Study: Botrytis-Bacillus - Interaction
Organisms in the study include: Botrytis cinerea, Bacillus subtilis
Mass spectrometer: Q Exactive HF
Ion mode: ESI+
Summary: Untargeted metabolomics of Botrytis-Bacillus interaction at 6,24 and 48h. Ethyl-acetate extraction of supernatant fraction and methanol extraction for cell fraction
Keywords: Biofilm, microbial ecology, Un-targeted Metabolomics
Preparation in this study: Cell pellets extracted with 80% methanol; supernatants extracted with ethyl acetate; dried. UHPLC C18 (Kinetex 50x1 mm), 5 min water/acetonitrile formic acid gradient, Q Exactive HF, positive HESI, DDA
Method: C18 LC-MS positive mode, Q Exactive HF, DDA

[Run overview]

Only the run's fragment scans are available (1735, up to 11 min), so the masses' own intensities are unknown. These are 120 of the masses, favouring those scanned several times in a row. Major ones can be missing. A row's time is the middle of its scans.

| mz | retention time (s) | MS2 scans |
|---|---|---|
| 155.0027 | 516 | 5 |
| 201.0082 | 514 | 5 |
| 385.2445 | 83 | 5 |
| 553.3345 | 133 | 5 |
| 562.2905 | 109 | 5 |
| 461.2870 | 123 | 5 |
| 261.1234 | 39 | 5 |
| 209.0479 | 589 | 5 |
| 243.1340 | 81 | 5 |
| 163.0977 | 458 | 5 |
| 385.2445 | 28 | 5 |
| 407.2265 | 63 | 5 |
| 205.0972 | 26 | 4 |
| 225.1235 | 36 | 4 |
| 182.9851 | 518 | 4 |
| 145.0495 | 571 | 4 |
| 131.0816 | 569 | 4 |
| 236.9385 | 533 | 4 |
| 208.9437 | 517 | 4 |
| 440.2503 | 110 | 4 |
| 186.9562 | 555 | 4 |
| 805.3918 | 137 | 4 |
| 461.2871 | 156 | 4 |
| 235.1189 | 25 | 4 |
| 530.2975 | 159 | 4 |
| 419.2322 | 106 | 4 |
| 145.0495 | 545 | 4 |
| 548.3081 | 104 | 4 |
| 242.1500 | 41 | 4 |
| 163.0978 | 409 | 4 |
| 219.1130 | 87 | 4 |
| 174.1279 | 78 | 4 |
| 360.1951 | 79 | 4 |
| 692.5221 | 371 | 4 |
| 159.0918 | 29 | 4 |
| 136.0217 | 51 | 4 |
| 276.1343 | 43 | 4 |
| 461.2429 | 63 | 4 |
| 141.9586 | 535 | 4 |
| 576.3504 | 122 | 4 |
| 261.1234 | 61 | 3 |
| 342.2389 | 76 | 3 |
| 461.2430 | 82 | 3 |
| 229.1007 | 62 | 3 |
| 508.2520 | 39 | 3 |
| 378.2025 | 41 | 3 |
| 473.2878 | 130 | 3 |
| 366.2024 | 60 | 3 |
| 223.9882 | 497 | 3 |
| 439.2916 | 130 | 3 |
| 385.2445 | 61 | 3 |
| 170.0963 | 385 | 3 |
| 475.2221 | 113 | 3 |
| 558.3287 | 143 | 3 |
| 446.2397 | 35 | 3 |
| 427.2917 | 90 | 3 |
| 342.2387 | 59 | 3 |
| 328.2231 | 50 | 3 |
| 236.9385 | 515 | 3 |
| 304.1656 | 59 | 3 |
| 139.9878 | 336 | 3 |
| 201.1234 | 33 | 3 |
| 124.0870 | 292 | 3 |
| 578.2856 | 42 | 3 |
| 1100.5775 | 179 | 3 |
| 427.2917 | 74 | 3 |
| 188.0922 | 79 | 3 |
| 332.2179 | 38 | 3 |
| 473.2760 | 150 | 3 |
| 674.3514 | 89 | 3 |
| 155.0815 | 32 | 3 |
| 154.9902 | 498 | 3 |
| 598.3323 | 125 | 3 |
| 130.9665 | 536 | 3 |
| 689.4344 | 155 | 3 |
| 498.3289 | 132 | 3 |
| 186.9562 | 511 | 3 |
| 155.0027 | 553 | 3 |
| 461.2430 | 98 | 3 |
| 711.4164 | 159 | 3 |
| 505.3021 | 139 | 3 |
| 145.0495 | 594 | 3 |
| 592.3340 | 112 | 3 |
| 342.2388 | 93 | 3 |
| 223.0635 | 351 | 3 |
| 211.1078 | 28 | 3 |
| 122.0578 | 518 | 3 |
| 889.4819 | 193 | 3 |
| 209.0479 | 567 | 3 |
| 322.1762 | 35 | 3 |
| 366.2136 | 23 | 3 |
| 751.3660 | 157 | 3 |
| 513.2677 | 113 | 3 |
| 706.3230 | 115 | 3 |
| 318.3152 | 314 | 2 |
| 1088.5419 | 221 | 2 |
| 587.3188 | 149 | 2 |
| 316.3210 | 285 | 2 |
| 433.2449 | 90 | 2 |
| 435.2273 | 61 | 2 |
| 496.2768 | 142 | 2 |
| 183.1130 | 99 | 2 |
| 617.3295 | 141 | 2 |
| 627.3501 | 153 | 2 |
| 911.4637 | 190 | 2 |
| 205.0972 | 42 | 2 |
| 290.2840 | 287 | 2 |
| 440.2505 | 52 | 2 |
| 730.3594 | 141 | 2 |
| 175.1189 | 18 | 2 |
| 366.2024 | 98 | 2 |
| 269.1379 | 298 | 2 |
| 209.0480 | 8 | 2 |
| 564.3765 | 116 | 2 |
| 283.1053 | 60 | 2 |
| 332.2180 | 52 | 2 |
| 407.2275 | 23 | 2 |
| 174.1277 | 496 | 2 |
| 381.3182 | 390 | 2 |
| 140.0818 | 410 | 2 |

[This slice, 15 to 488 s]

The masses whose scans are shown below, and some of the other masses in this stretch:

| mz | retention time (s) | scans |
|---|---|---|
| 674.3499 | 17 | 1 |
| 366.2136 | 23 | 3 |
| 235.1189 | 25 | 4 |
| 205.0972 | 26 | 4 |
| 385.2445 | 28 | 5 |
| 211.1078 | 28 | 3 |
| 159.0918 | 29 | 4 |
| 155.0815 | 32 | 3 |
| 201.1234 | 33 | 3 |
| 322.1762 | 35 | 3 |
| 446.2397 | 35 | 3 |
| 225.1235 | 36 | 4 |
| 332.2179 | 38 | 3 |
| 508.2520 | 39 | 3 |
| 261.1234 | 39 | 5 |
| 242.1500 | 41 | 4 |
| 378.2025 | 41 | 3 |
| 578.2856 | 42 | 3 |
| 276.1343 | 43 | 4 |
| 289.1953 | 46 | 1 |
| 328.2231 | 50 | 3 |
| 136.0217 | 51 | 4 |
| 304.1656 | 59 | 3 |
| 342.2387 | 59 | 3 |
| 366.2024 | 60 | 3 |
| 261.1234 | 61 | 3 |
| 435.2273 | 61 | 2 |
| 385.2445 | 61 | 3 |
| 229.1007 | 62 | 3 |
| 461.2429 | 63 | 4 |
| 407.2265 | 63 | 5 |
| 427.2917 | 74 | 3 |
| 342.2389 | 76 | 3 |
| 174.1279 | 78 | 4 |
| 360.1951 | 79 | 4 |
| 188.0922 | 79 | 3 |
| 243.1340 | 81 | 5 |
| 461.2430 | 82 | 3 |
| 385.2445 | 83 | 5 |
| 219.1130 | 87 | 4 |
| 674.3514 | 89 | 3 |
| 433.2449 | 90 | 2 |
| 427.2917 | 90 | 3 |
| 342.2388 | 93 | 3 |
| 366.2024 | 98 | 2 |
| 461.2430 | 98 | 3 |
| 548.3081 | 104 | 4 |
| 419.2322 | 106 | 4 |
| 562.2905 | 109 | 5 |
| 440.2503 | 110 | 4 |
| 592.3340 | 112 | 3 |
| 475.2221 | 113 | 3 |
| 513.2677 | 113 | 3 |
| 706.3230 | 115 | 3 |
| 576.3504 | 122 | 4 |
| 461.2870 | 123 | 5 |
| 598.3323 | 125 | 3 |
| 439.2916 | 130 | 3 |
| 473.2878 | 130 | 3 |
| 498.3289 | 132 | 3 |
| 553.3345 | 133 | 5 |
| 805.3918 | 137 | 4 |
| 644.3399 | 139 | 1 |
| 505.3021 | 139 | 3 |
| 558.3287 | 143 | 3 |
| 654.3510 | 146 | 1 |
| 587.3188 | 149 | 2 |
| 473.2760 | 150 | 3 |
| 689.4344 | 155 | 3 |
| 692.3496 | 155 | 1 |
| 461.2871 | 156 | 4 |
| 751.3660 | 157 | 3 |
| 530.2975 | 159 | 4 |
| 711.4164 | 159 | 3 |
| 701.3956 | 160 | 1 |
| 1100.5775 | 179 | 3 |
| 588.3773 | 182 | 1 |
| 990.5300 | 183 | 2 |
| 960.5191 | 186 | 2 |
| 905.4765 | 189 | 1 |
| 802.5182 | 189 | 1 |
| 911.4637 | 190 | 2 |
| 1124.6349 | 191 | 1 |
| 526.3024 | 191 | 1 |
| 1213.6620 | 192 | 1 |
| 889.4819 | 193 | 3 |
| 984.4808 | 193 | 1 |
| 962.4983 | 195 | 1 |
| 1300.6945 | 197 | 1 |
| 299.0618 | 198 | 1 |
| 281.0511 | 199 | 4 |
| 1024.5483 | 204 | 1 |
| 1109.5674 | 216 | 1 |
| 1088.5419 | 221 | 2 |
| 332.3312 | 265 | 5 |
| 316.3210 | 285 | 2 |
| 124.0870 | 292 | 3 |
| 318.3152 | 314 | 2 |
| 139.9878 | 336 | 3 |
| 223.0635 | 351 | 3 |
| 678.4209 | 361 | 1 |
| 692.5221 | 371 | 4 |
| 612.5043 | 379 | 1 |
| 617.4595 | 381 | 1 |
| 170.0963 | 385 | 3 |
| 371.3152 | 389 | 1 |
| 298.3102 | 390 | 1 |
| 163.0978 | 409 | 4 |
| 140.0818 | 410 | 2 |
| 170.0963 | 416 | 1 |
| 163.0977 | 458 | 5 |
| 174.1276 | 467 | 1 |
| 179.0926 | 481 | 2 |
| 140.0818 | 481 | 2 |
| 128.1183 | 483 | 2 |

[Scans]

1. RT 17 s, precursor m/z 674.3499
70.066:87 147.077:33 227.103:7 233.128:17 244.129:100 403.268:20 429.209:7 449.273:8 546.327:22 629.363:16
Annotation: Tentatively CC(N)C(=O)NC(C(=O)N1CCCC1C(=O)NC(Cc1ccc(O)cc1)C(=O)N1CCCC1C(=O)NC(CCC(N)=O)C(=O)O)C(C)C or a related isomer (C32H47N7O9, [M+H]+). (p = 0.54). Likely class: Carboxylic acids and derivatives.
Peak assignments:
- 70.066: C4H8N+
- 147.077: C5H11N2O3+
- 227.103: C10H15N2O4+
- 233.128: C13H17N2O2+
- 244.129: C10H18N3O4+
- 449.273: C18H37N6O7+

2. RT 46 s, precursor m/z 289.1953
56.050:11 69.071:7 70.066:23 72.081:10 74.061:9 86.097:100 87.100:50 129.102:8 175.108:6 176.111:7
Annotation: Low-mass fragments fit 129.102 C6H13N2O+, 86.097 C5H12N+, 72.081 C4H10N+, 70.066 C4H8N+. Often a marker: 86.097 (leucine or isoleucine immonium), 70.066 (proline immonium); isomers are possible.

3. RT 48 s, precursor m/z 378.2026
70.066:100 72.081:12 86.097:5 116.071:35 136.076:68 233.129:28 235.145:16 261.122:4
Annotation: Tentatively Pro-Tyr-Val, CC(C)C(NC(=O)C(Cc1ccc(O)cc1)NC(=O)C1CCCN1)C(=O)O or a related isomer (C19H27N3O5, [M+H]+). (p = 0.52).
Peak assignments:
- 70.066: C4H8N+
- 72.081: C4H10N+
- 86.097: C5H12N+
- 116.071: C5H10NO2+
- 136.076: C8H10NO+
- 233.129: C13H17N2O2+
- 235.145: C13H19N2O2+
Chance of each structure for C19H27N3O5 [M+H]+:
- Pro-Tyr-Val, CC(C)C(NC(=O)C(Cc1ccc(O)cc1)NC(=O)C1CCCN1)C(=O)O 20%
- Val-Tyr-Pro, CC(C)C(N)C(=O)NC(Cc1ccc(O)cc1)C(=O)N1CCCC1C(=O)O 7%
- Tyr-Val-Pro, CC(C)C(NC(=O)C(N)Cc1ccc(O)cc1)C(=O)N1CCCC1C(=O)O 6%
- none of these 67%

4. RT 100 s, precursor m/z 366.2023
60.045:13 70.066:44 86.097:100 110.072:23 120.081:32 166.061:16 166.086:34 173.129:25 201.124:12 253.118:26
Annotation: Tentatively Leu-Ser-Phe, CC(C)CC(N)C(=O)NC(CO)C(=O)NC(Cc1ccccc1)C(=O)O or a related isomer (C18H27N3O5, [M+H]+). (p = 0.52). Likely class: Polypeptides.
Peak assignments:
- 60.045: C2H6NO+
- 70.066: C4H8N+
- 86.097: C5H12N+
- 110.072: C5H8N3+
- 120.081: C8H10N+
- 166.061: C7H8N3O2+
- 166.086: C9H12NO2+
- 173.129: C8H17N2O2+
- 201.124: C9H17N2O3+
- 253.118: C12H17N2O4+
Chance of each structure for C18H27N3O5 [M+H]+:
- Leu-Ser-Phe, CC(C)CC(N)C(=O)NC(CO)C(=O)NC(Cc1ccccc1)C(=O)O 32%
- Ile-Ser-Phe, CCC(C)C(N)C(=O)NC(CO)C(=O)NC(Cc1ccccc1)C(=O)O 10%
- none of these 58%

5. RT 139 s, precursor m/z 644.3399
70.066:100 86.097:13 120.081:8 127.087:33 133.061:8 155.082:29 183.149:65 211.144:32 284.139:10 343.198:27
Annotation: Ion formula probably C31H46N7O8+. (p = 0.86). Likely class: Polypeptides.
Peak assignments:
- 70.066: C4H8N+
- 86.097: C5H12N+
- 120.081: C8H10N+
- 127.087: C6H11N2O+
- 133.061: C4H9N2O3+
- 155.082: C7H11N2O2+
- 183.149: C10H19N2O+
- 211.144: C11H19N2O2+
- 284.139: C14H16N6O+•
- 343.198: C15H27N4O5+

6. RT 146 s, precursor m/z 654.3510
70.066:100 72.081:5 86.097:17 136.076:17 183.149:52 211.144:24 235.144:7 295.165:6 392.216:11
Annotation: Low-mass fragments fit 136.076 C8H10NO+, 86.097 C5H12N+, 72.081 C4H10N+, 70.066 C4H8N+. Often a marker: 136.076 (tyrosine immonium), 86.097 (leucine or isoleucine immonium), 70.066 (proline immonium); isomers are possible. Tentative formulas, best first: C37H49N3NaO6+, score 0.11.

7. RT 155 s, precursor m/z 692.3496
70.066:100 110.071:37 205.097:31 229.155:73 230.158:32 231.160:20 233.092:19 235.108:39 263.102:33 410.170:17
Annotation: Low-mass fragments fit 110.071 C5H8N3+, 70.066 C4H8N+. Often a marker: 110.071 (histidine immonium), 70.066 (proline immonium); isomers are possible.

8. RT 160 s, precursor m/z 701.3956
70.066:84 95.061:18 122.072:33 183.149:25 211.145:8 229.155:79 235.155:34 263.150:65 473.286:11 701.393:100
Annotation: Low-mass fragments fit 122.072 C6H8N3+, 95.061 C5H7N2+, 70.066 C4H8N+. Often a marker: 70.066 (proline immonium); isomers are possible.

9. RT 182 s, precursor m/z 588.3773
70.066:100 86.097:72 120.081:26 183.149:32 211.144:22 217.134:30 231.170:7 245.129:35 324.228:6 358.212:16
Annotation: Tentatively CCC(C)C(NC(=O)C1CCCN1C(=O)C(N)Cc1ccccc1)C(=O)NC(CC(C)C)C(=O)NC(C(=O)O)C(C)C or a related isomer (C31H49N5O6, [M+H]+). (p = 0.53). Likely class: Polypeptides.
Peak assignments:
- 70.066: C4H8N+
- 86.097: C5H12N+
- 120.081: C8H10N+
- 183.149: C10H19N2O+
- 211.144: C11H19N2O2+
- 217.134: C13H17N2O+
- 231.170: C11H23N2O3+
- 245.129: C14H17N2O2+
- 358.212: C20H28N3O3+

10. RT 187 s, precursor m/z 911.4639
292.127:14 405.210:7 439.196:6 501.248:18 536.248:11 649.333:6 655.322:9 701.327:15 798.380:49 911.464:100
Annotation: Tentatively CCC(C)C(NC(=O)C1CCCN1C(=O)CNC(=O)C1CCCN1C(=O)C(Cc1ccccc1)NC(=O)C1CCCN1C(=O)C(Cc1ccc(O)cc1)NC(=O)C(N)C(C)C)C(=O)O or a related isomer (C46H64N8O10, [M+Na]+). (p = 0.55). Likely class: Carboxylic acids and derivatives.
Peak assignments:
- 798.380: C40H53N7NaO9+
- 911.464: C46H64N8NaO10+ precursor

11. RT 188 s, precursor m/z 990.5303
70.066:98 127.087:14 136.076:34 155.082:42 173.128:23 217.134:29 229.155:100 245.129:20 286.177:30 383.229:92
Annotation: Ion C50H72N9O12+, likely [M+H]+ of C50H71N9O12; structure open. (p = 0.89).
Peak assignments:
- 70.066: C4H8N+
- 127.087: C6H11N2O+
- 136.076: C8H10NO+
- 155.082: C7H11N2O2+
- 173.128: C8H17N2O2+
- 217.134: C13H17N2O+
- 229.155: C11H21N2O3+
- 245.129: C14H17N2O2+
- 286.177: C13H24N3O4+

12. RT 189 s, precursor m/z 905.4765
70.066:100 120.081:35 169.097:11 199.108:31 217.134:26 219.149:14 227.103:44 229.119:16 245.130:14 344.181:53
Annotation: [M+H]+ of C46H64N8O11; probably CC(NC(=O)C(NC(=O)C(N)Cc1ccccc1)C(C)C)C(=O)N1CCCC1C(=O)NC(Cc1ccccc1)C(=O)N1CCCC1C(=O)NC(CCC(=O)O)C(=O)NC(C(=O)O)C(C)C or a near isomer. (p = 0.74). Likely class: Carboxylic acids and derivatives.
Peak assignments:
- 70.066: C4H8N+
- 120.081: C8H10N+
- 169.097: C8H13N2O2+
- 199.108: C9H15N2O3+
- 217.134: C13H17N2O+
- 219.149: C13H19N2O+
- 227.103: C10H15N2O4+
- 229.119: C10H17N2O4+
- 344.181: C13H24N6O5+•

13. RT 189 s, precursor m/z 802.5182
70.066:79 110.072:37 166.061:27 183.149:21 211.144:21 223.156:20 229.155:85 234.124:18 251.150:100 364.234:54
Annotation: Tentatively CC(C)CC(N)C(=O)NC(Cc1cnc[nH]1)C(=O)NC(CC(C)C)C(=O)N1CCCC1C(=O)NC(CC(C)C)C(=O)N1CCCC1C(=O)NC(CC(C)C)C(=O)O or a related isomer (C40H67N9O8, [M+H]+). (p = 0.56). Likely class: Polypeptides.
Peak assignments:
- 70.066: C4H8N+
- 110.072: C5H8N3+
- 166.061: C7H8N3O2+
- 183.149: C10H19N2O+
- 211.144: C11H19N2O2+
- 223.156: C11H19N4O+
- 229.155: C11H21N2O3+
- 234.124: C12H16N3O2+

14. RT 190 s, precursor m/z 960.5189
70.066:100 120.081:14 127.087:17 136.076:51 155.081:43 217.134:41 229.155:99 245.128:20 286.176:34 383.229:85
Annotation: Ion C49H70N9O11+, likely [M+H]+ of C49H69N9O11; structure open. (p = 0.77).
Peak assignments:
- 70.066: C4H8N+
- 120.081: C8H10N+
- 127.087: C6H11N2O+
- 136.076: C8H10NO+
- 155.081: C7H11N2O2+
- 217.134: C13H17N2O+
- 229.155: C11H21N2O3+
- 245.128: C14H17N2O2+
- 286.176: C13H24N3O4+

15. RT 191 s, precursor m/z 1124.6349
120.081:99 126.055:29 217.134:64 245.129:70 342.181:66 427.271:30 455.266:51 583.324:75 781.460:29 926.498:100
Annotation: Low-mass fragments fit 126.055 C6H8NO2+, 120.081 C8H10N+. Often a marker: 120.081 (phenylalanine immonium); isomers are possible.

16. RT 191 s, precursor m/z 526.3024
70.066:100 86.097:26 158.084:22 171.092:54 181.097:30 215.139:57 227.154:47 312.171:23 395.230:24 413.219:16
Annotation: Ion formula probably C28H40N5O5+. (p = 0.66).
Peak assignments:
- 70.066: C4H8N+
- 86.097: C5H12N+
- 158.084: C10H10N2+•
- 171.092: C11H11N2+
- 181.097: C9H13N2O2+
- 215.139: C10H19N2O3+
- 227.154: C15H19N2+
- 312.171: C18H22N3O2+
- 395.230: C19H31N4O5+
- 413.219: C22H29N4O4+
Chance of each structure for C28H39N5O5 [M+H]+:
- CC(C)CC1NC(C(=O)NCC(=O)N2CCCC2C(=O)NC(C(=O)O)C(C)C)Cc2c[nH]c3cccc1c23 (in silico) 11%
- none of these 89%

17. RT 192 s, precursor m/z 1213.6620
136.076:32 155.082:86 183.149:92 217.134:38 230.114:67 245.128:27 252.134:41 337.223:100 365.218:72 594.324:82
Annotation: Tentatively CCC(C)C(NC(=O)C1CCCN1C(=O)CNC(=O)C1CCCN1C(=O)C(Cc1ccccc1)NC(=O)C1CCCN1C(=O)C(Cc1ccc(O)cc1)NC(=O)C(NC(=O)C(N)CC(C)C)C(C)C)C(=O)N1CCCC1C(=O)NC(CC(N)=O)C(=O)O or a related isomer (C61H88N12O14, [M+H]+). (p = 0.52).
Peak assignments:
- 136.076: C8H10NO+
- 155.082: C7H11N2O2+
- 183.149: C10H19N2O+
- 217.134: C13H17N2O+
- 230.114: C9H16N3O4+
- 245.128: C14H17N2O2+
- 252.134: C12H18N3O3+
Chance of each structure for C61H88N12O14 [M+H]+:
- CCC(C)C(NC(=O)C1CCCN1C(=O)CNC(=O)C1CCCN1C(=O)C(Cc1ccccc1)NC(=O)C1CCCN1C(=O)C(Cc1ccc(O)cc1)NC(=O)C(NC(=O)C(N)CC(C)C)C(C)C)C(=O)N1CCCC1C(=O)NC(CC(N)=O)C(=O)O 29%
- none of these 71%

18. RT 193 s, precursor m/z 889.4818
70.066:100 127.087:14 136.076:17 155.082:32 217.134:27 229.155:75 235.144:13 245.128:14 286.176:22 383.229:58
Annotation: Elutes with scan 10, and together they fit one molecule, C46H64N8O10, as [M+Na]+ there and [M+H]+ here. Tentatively CCC(C)C(NC(=O)C1CCCN1C(=O)CNC(=O)C1CCCN1C(=O)C(Cc1ccccc1)NC(=O)C1CCCN1C(=O)C(Cc1ccc(O)cc1)NC(=O)C(N)C(C)C)C(=O)O or a related isomer (C46H64N8O10, [M+H]+). (p = 0.52). Likely class: Carboxylic acids and derivatives.
Peak assignments:
- 70.066: C4H8N+
- 127.087: C6H11N2O+
- 136.076: C8H10NO+
- 155.082: C7H11N2O2+
- 217.134: C13H17N2O+
- 229.155: C11H21N2O3+
- 235.144: C13H19N2O2+
- 245.128: C14H17N2O2+
- 286.176: C13H24N3O4+
Chance of each structure for C46H64N8O10 [M+H]+:
- CCC(C)C(NC(=O)C1CCCN1C(=O)CNC(=O)C1CCCN1C(=O)C(Cc1ccccc1)NC(=O)C1CCCN1C(=O)C(Cc1ccc(O)cc1)NC(=O)C(N)C(C)C)C(=O)O 23%
- CCC(C)C(NC(=O)C1CCCN1C(=O)CNC(=O)C1CCCN1C(=O)C(Cc1ccccc1)NC(=O)C1CCCN1C(=O)C(NC(=O)C(N)Cc1ccc(O)cc1)C(C)C)C(=O)O (in silico) 3%
- none of these 74%

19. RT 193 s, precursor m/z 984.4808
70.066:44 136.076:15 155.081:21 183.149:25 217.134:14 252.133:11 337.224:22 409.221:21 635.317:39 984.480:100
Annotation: Ion formula probably C48H67N9NaO12+. (p = 0.59).
Peak assignments:
- 70.066: C4H8N+
- 136.076: C8H10NO+
- 155.081: C7H11N2O2+
- 183.149: C10H19N2O+
- 217.134: C13H17N2O+
- 984.480: C48H67N9NaO12+ precursor

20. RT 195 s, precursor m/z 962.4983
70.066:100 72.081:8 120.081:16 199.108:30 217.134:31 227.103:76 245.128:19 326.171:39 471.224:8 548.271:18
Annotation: Ion C48H68N9O12+, likely [M+H]+ of C48H67N9O12; structure open. (p = 0.89).
Peak assignments:
- 70.066: C4H8N+
- 72.081: C4H10N+
- 120.081: C8H10N+
- 199.108: C9H15N2O3+
- 217.134: C13H17N2O+
- 227.103: C10H15N2O4+
- 245.128: C14H17N2O2+
- 326.171: C15H24N3O5+
Chance of each structure for C48H67N9O12 [M+H]+:
- CC(NC(=O)C(N)C(C)C)C(=O)N1CCCC1C(=O)NC(Cc1ccccc1)C(=O)N1CCCC1C(=O)NC(CCC(=O)O)C(=O)NC(C(=O)NC(Cc1ccccc1)C(=O)NCC(=O)O)C(C)C (in silico) 10%
- none of these 90%

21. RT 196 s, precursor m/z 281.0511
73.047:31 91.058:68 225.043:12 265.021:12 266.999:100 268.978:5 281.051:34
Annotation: Likely siloxane background ion. (p = 0.95)

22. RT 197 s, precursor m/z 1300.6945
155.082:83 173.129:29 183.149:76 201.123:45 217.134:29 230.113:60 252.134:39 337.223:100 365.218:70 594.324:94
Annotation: Ion formula probably C64H94N13O16+. (p = 0.52).
Peak assignments:
- 155.082: C7H11N2O2+
- 173.129: C8H17N2O2+
- 183.149: C10H19N2O+
- 201.123: C9H17N2O3+
- 217.134: C13H17N2O+
- 230.113: C9H16N3O4+
- 252.134: C12H18N3O3+

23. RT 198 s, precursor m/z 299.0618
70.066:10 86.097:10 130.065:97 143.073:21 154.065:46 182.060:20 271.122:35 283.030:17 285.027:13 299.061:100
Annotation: Ion formula probably C12H16N2O3PS+. This scan alone may not settle the call. (p = 0.56).
Peak assignments:
- 70.066: C4H8N+
- 86.097: C5H12N+
- 130.065: C9H8N+
- 154.065: C11H8N+
- 283.030: C11H12N2O3PS+
- 299.061: C12H16N2O3PS+ precursor

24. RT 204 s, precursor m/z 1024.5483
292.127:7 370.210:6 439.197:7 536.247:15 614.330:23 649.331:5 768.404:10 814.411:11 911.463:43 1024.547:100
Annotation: Ion C52H75N9NaO11+, likely [M+Na]+ of C52H75N9O11; structure open. (p = 0.71).
Peak assignments:
- 911.463: C46H64N8NaO10+
- 1024.547: C52H75N9NaO11+ precursor

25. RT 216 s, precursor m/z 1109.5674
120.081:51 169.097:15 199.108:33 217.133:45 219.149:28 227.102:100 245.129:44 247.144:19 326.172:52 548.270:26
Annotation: Tentatively CC(NC(=O)C(NC(=O)C(N)Cc1ccccc1)C(C)C)C(=O)N1CCCC1C(=O)NC(Cc1ccccc1)C(=O)N1CCCC1C(=O)NC(CCC(=O)O)C(=O)NC(C(=O)NC(Cc1ccccc1)C(=O)NCC(=O)O)C(C)C or a related isomer (C57H76N10O13, [M+H]+). (p = 0.52). Likely class: Polypeptides.
Peak assignments:
- 120.081: C8H10N+
- 169.097: C8H13N2O2+
- 199.108: C9H15N2O3+
- 217.133: C13H17N2O+
- 219.149: C13H19N2O+
- 227.102: C10H15N2O4+
- 245.129: C14H17N2O2+
- 247.144: C14H19N2O2+
- 326.172: C15H24N3O5+

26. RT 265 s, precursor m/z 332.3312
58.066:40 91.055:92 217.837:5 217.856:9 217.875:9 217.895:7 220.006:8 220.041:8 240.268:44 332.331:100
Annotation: Tentatively Benzyl-dimethyl-tetradecylammonium, CCCCCCCCCCCCCC[N+](C)(C)Cc1ccccc1 or a related isomer (C23H42N, [M]+). The call may need more than this one scan. (p = 0.65).
Peak assignments:
- 58.066: C3H8N+
- 91.055: C7H7+
- 240.268: C16H34N+
- 332.331: C23H42N+ precursor

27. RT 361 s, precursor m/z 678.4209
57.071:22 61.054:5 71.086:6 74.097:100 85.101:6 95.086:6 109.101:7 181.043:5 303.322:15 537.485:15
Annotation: Low-mass fragments fit 109.101 C8H13+, 95.086 C7H11+, 85.101 C6H13+, 74.097 C4H12N+, 71.086 C5H11+. Tentative formulas, best first: C37H60NO10+, score 0.46.

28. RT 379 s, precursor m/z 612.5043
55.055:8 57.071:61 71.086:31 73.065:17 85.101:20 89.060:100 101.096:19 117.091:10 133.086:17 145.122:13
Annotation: Tentatively CCCCCCCCCCCCOCCOCCOCCOCCOCCOCCOCCOCCOCCCC or a related isomer (C32H66O9, [M+NH4]+). (p = 0.66). Likely class: Organooxygen compounds.
Peak assignments:
- 55.055: C4H7+
- 57.071: C4H9+
- 71.086: C5H11+
- 73.065: C4H9O+
- 85.101: C6H13+
- 101.096: C6H13O+
- 117.091: C6H13O2+
- 145.122: C8H17O2+

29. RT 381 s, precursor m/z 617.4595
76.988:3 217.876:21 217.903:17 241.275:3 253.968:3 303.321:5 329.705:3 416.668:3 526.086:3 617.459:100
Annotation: Comes out with scan 28, and together they fit one molecule, C32H66O9, as [M+NH4]+ there and [M+Na]+ here. So this ion is probably C32H66NaO9+.

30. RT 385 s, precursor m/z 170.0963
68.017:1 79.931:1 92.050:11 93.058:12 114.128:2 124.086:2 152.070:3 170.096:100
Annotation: Composition C12H12N+; not identified further. (p = 1.00). Likely class: Benzene and substituted derivatives.
Peak assignments:
- 92.050: C6H6N+
- 93.058: C6H7N+•
- 170.096: C12H12N+ precursor

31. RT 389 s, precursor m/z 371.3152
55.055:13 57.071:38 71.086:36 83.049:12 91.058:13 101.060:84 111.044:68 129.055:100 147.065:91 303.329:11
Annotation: Neutral formula C22H42O4 ([M+H]+); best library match Di(2-ethylhexyl) adipate, SMILES CCCCC(CC)COC(=O)CCCCC(=O)OCC(CC)CCCC. Class: Lipids and lipid-like molecules / Fatty Acyls.
Peak assignments:
- 55.055: C4H7+
- 57.071: C4H9+
- 71.086: C5H11+
- 83.049: C5H7O+
- 101.060: C5H9O2+
- 111.044: C6H7O2+
- 129.055: C6H9O3+
- 147.065: C6H11O4+

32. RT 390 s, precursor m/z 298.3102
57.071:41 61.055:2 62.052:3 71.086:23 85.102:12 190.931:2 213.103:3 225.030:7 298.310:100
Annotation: Composition C19H40NO+; not identified further. (p = 1.00).
Peak assignments:
- 57.071: C4H9+
- 71.086: C5H11+
- 85.102: C6H13+
- 298.310: C19H40NO+ precursor

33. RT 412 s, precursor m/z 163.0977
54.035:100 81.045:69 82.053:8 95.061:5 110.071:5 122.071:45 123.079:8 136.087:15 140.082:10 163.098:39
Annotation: Composition C8H11N4+; not identified further. (p = 1.00).
Peak assignments:
- 54.035: C3H4N+
- 81.045: C4H5N2+
- 95.061: C5H7N2+
- 110.071: C5H8N3+
- 122.071: C6H8N3+
- 136.087: C7H10N3+
- 163.098: C8H11N4+ precursor

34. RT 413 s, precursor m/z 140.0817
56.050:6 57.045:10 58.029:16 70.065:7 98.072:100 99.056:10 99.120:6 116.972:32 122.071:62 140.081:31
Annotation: Ion C6H10N3O+, likely [M+H]+ of C6H9N3O; structure open. (p = 0.98).
Peak assignments:
- 56.050: C3H6N+
- 57.045: C2H5N2+
- 58.029: C2H4NO+
- 70.065: C4H8N+
- 98.072: C4H8N3+
- 99.056: C4H7N2O+
- 122.071: C6H8N3+
- 140.081: C6H10N3O+ precursor

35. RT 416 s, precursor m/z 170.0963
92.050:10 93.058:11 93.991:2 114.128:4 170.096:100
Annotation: Composition C12H12N+; not identified further. (p = 1.00). Likely class: Benzene and substituted derivatives.
Peak assignments:
- 92.050: C6H6N+
- 93.058: C6H7N+•
- 170.096: C12H12N+ precursor

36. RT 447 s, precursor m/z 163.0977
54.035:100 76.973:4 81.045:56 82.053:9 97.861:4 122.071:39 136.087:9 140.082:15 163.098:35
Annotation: Composition C8H11N4+; not identified further. (p = 1.00).
Peak assignments:
- 54.035: C3H4N+
- 81.045: C4H5N2+
- 122.071: C6H8N3+
- 136.087: C7H10N3+
- 163.098: C8H11N4+ precursor

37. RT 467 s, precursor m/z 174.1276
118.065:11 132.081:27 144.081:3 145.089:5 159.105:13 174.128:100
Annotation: Neutral formula C12H15N ([M+H]+); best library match 2,2,4-Trimethyl-1,2-dihydroquinoline, SMILES c1cccc2c1C(C)=CC(C)(C)N2. Compound class: Organoheterocyclic compounds / Quinolines and derivatives.
Peak assignments:
- 118.065: C8H8N+
- 132.081: C9H10N+
- 144.081: C10H10N+
- 145.089: C10H11N+•
- 159.105: C11H13N+•
- 174.128: C12H16N+ precursor

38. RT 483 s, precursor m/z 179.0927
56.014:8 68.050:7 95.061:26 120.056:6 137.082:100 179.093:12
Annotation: Composition C8H11N4O+; not identified further. (p = 1.00).
Peak assignments:
- 56.014: C2H2NO+
- 68.050: C4H6N+
- 95.061: C5H7N2+
- 120.056: C6H6N3+
- 137.082: C6H9N4+
- 179.093: C8H11N4O+ precursor

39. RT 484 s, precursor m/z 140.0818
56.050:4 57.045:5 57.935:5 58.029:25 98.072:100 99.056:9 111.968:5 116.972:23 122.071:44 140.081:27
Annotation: Ion C6H10N3O+, likely [M+H]+ of C6H9N3O; structure open. (p = 0.97). Likely class: Organonitrogen compounds.
Peak assignments:
- 56.050: C3H6N+
- 57.045: C2H5N2+
- 58.029: C2H4NO+
- 98.072: C4H8N3+
- 99.056: C4H7N2O+
- 122.071: C6H8N3+
- 140.081: C6H10N3O+ precursor
Chance of each structure for C6H9N3O [M+H]+:
- N-(1-methylpyrazol-4-yl)acetamide, CC(=O)Nc1cnn(C)c1 7%
- N-(2-methyl-1H-imidazol-5-yl)acetamide, CC(=O)Nc1cnc(C)[nH]1 6%
- none of these 87%

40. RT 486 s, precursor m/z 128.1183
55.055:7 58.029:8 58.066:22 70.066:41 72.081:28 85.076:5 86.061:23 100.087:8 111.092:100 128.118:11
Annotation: Ion C6H14N3+, likely [M+H]+ of C6H13N3; structure open. (p = 0.93).
Peak assignments:
- 55.055: C4H7+
- 58.066: C3H8N+
- 70.066: C4H8N+
- 72.081: C4H10N+
- 85.076: C4H9N2+
- 100.087: C4H10N3+
- 111.092: C6H11N2+
- 128.118: C6H14N3+ precursor

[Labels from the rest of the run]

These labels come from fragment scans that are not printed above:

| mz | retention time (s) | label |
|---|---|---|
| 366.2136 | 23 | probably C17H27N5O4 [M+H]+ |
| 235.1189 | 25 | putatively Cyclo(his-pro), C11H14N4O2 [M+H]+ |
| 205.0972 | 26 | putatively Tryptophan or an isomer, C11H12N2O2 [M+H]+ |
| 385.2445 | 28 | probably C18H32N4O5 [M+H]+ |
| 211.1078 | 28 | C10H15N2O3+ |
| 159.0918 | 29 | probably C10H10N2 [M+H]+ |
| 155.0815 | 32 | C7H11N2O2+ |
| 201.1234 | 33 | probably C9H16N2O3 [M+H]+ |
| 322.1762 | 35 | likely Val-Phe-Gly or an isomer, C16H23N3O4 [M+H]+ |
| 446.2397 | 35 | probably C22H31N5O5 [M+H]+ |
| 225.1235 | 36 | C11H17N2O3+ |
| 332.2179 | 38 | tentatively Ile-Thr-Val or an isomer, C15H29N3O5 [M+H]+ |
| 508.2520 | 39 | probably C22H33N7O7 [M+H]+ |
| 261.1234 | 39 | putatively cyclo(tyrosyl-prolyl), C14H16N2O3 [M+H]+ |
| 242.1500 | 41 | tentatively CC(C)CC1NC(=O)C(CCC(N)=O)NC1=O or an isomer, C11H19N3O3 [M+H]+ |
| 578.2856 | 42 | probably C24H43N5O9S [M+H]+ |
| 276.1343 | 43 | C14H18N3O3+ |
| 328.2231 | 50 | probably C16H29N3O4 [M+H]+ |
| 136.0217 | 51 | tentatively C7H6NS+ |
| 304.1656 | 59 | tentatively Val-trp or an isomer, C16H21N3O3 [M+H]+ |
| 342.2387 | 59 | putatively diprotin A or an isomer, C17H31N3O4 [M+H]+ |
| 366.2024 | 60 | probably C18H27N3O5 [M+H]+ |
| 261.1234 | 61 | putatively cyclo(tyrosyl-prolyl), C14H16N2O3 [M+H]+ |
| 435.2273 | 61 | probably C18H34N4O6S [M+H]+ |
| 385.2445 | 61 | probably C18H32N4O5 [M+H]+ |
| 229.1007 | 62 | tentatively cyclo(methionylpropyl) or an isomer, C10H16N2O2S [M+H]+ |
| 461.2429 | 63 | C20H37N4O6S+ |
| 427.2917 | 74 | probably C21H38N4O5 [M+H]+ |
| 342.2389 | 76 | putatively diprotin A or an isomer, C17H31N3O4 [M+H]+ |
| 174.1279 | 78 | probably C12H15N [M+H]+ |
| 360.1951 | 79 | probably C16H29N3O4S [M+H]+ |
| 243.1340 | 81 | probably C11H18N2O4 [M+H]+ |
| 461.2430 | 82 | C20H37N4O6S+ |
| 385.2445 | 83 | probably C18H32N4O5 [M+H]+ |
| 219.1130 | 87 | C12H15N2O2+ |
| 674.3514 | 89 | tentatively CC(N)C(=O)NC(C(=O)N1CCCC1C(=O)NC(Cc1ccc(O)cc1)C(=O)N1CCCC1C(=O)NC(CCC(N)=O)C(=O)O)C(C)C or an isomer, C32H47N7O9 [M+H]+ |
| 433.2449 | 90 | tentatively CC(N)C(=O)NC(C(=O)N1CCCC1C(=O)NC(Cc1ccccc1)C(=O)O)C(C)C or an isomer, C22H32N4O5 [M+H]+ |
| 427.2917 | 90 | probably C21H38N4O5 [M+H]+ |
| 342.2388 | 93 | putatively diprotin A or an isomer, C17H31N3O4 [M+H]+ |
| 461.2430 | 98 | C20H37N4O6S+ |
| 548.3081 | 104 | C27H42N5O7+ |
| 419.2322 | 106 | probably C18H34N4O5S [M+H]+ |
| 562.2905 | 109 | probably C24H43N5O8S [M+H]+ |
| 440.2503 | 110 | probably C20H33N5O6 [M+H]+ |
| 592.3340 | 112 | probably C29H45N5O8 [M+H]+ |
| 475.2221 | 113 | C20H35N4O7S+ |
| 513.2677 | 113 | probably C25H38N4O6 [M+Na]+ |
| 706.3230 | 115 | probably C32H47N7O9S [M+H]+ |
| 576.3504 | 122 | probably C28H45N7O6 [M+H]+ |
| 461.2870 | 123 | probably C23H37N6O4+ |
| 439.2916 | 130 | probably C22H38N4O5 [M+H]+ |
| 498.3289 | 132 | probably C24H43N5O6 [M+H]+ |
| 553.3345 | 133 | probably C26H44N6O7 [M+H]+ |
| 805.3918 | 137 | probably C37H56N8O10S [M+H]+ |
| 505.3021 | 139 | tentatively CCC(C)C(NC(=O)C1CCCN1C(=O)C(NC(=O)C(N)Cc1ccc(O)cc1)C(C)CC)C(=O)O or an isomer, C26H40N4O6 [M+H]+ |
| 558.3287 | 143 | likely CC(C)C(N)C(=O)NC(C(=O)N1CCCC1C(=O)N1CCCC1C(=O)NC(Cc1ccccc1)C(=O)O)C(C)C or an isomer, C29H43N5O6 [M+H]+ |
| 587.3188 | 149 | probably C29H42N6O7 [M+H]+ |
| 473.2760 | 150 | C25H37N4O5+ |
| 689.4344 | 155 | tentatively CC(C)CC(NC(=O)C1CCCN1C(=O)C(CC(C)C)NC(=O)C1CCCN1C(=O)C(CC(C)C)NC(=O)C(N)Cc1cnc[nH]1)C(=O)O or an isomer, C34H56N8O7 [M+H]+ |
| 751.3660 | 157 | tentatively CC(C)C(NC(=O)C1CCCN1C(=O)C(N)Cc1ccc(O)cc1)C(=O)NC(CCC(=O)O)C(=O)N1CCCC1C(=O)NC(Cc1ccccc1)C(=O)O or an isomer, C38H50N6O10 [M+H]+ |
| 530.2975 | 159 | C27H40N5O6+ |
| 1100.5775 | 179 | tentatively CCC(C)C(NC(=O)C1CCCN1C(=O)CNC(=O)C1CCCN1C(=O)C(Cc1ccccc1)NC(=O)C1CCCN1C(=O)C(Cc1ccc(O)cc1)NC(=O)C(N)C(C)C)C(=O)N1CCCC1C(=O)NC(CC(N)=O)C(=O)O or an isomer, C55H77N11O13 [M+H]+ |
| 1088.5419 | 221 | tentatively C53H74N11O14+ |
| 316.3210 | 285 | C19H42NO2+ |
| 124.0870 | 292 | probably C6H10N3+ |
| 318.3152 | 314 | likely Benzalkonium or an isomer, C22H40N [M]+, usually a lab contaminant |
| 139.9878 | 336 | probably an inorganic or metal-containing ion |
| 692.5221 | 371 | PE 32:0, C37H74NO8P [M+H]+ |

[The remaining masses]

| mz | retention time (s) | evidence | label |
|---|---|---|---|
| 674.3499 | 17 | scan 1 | tentatively CC(N)C(=O)NC(C(=O)N1CCCC1C(=O)NC(Cc1ccc(O)cc1)C(=O)N1CCCC1C(=O)NC(CCC(N)=O)C(=O)O)C(C)C or an isomer, C32H47N7O9 [M+H]+ |
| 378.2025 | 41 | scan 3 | tentatively Pro-Tyr-Val or an isomer, C19H27N3O5 [M+H]+ |
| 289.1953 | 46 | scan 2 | unassigned |
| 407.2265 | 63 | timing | probably [M+Na]+ of the molecule that gives 385.2445 (C18H32N4O5) |
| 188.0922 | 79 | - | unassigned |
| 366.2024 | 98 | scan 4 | tentatively Leu-Ser-Phe or an isomer, C18H27N3O5 [M+H]+ |
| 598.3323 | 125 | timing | probably [M+Na]+ of the molecule that gives 576.3504 (C28H45N7O6) |
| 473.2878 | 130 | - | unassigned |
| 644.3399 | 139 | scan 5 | tentatively C31H46N7O8+ |
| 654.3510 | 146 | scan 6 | unassigned |
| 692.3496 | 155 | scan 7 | unassigned |
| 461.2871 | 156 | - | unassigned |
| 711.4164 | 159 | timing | probably [M+Na]+ of the molecule that gives 689.4344 (C34H56N8O7) |
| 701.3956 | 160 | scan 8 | unassigned |
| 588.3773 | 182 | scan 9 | tentatively CCC(C)C(NC(=O)C1CCCN1C(=O)C(N)Cc1ccccc1)C(=O)NC(CC(C)C)C(=O)NC(C(=O)O)C(C)C or an isomer, C31H49N5O6 [M+H]+ |
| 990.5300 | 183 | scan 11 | probably C50H71N9O12 [M+H]+ |
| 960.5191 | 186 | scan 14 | probably C49H69N9O11 [M+H]+ |
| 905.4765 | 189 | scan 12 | likely CC(NC(=O)C(NC(=O)C(N)Cc1ccccc1)C(C)C)C(=O)N1CCCC1C(=O)NC(Cc1ccccc1)C(=O)N1CCCC1C(=O)NC(CCC(=O)O)C(=O)NC(C(=O)O)C(C)C or an isomer, C46H64N8O11 [M+H]+ |
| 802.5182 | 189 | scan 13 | tentatively CC(C)CC(N)C(=O)NC(Cc1cnc[nH]1)C(=O)NC(CC(C)C)C(=O)N1CCCC1C(=O)NC(CC(C)C)C(=O)N1CCCC1C(=O)NC(CC(C)C)C(=O)O or an isomer, C40H67N9O8 [M+H]+ |
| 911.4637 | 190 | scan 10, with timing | probably [M+Na]+ of the molecule that gives 889.4819 (C46H64N8O10) |
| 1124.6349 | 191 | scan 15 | unassigned |
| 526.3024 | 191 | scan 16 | tentatively C28H40N5O5+ |
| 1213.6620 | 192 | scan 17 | tentatively CCC(C)C(NC(=O)C1CCCN1C(=O)CNC(=O)C1CCCN1C(=O)C(Cc1ccccc1)NC(=O)C1CCCN1C(=O)C(Cc1ccc(O)cc1)NC(=O)C(NC(=O)C(N)CC(C)C)C(C)C)C(=O)N1CCCC1C(=O)NC(CC(N)=O)C(=O)O or an isomer, C61H88N12O14 [M+H]+ |
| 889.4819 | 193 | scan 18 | tentatively CCC(C)C(NC(=O)C1CCCN1C(=O)CNC(=O)C1CCCN1C(=O)C(Cc1ccccc1)NC(=O)C1CCCN1C(=O)C(Cc1ccc(O)cc1)NC(=O)C(N)C(C)C)C(=O)O or an isomer, C46H64N8O10 [M+H]+ |
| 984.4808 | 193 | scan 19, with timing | probably [M+Na]+ of the molecule that gives 962.4983 (C48H67N9O12) |
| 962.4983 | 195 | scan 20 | probably C48H67N9O12 [M+H]+ |
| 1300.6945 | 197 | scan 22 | tentatively C64H94N13O16+ |
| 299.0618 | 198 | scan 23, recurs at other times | tentatively C12H16N2O3PS+ (perhaps background, or a peak's tail) |
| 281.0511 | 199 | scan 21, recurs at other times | probably a siloxane background ion (perhaps background, or a peak's tail) |
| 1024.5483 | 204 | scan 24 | probably C52H75N9O11 [M+Na]+ |
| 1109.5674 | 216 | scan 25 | tentatively CC(NC(=O)C(NC(=O)C(N)Cc1ccccc1)C(C)C)C(=O)N1CCCC1C(=O)NC(Cc1ccccc1)C(=O)N1CCCC1C(=O)NC(CCC(=O)O)C(=O)NC(C(=O)NC(Cc1ccccc1)C(=O)NCC(=O)O)C(C)C or an isomer, C57H76N10O13 [M+H]+ |
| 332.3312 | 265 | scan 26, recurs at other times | tentatively Benzyl-dimethyl-tetradecylammonium or an isomer, C23H42N [M]+, usually a lab contaminant (perhaps background, or a peak's tail) |
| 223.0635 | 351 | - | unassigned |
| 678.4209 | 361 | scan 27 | unassigned |
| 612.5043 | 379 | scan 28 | tentatively CCCCCCCCCCCCOCCOCCOCCOCCOCCOCCOCCOCCOCCCC or an isomer, C32H66O9 [M+NH4]+, usually a lab contaminant |
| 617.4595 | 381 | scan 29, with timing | probably [M+Na]+ of the molecule that gives 612.5043 (tentatively CCCCCCCCCCCCOCCOCCOCCOCCOCCOCCOCCOCCOCCCC or an isomer), usually a lab contaminant |
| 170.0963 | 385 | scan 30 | C12H12N+ |
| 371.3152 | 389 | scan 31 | putatively Di(2-ethylhexyl) adipate, C22H42O4 [M+H]+, usually a lab contaminant |
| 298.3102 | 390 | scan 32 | C19H40NO+ |
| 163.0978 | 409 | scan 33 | C8H11N4+ |
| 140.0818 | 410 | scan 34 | probably C6H9N3O [M+H]+ |
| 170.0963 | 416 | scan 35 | C12H12N+ |
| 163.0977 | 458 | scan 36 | C8H11N4+ |
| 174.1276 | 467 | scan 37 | putatively 2,2,4-Trimethyl-1,2-dihydroquinoline, C12H15N [M+H]+, usually a lab contaminant |
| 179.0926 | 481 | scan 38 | C8H11N4O+ |
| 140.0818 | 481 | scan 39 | probably C6H9N3O [M+H]+ |
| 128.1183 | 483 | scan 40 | probably C6H13N3 [M+H]+ |

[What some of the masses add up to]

- At 61 s, 2 masses probably come from one molecule, C18H32N4O5: 385.2445 [M+H]+ and 407.2265 [M+Na]+.
- At 122 s, 2 masses probably come from one molecule, C28H45N7O6: 576.3504 [M+H]+ and 598.3323 [M+Na]+.
- At 155 s, 2 masses probably come from one molecule, tentatively CC(C)CC(NC(=O)C1CCCN1C(=O)C(CC(C)C)NC(=O)C1CCCN1C(=O)C(CC(C)C)NC(=O)C(N)Cc1cnc[nH]1)C(=O)O or an isomer (C34H56N8O7): 689.4344 [M+H]+ and 711.4164 [M+Na]+.
- At 193 s, 2 masses probably come from one molecule, tentatively CCC(C)C(NC(=O)C1CCCN1C(=O)CNC(=O)C1CCCN1C(=O)C(Cc1ccccc1)NC(=O)C1CCCN1C(=O)C(Cc1ccc(O)cc1)NC(=O)C(N)C(C)C)C(=O)O or an isomer (C46H64N8O10): 889.4819 [M+H]+ and 911.4637 [M+Na]+.
- At 195 s, 2 masses probably come from one molecule, C48H67N9O12: 962.4983 [M+H]+ and 984.4808 [M+Na]+.
- At 379 s, 2 masses probably come from one molecule, tentatively CCCCCCCCCCCCOCCOCCOCCOCCOCCOCCOCCOCCOCCCC or an isomer (C32H66O9), usually a lab contaminant: 612.5043 [M+NH4]+ and 617.4595 [M+Na]+.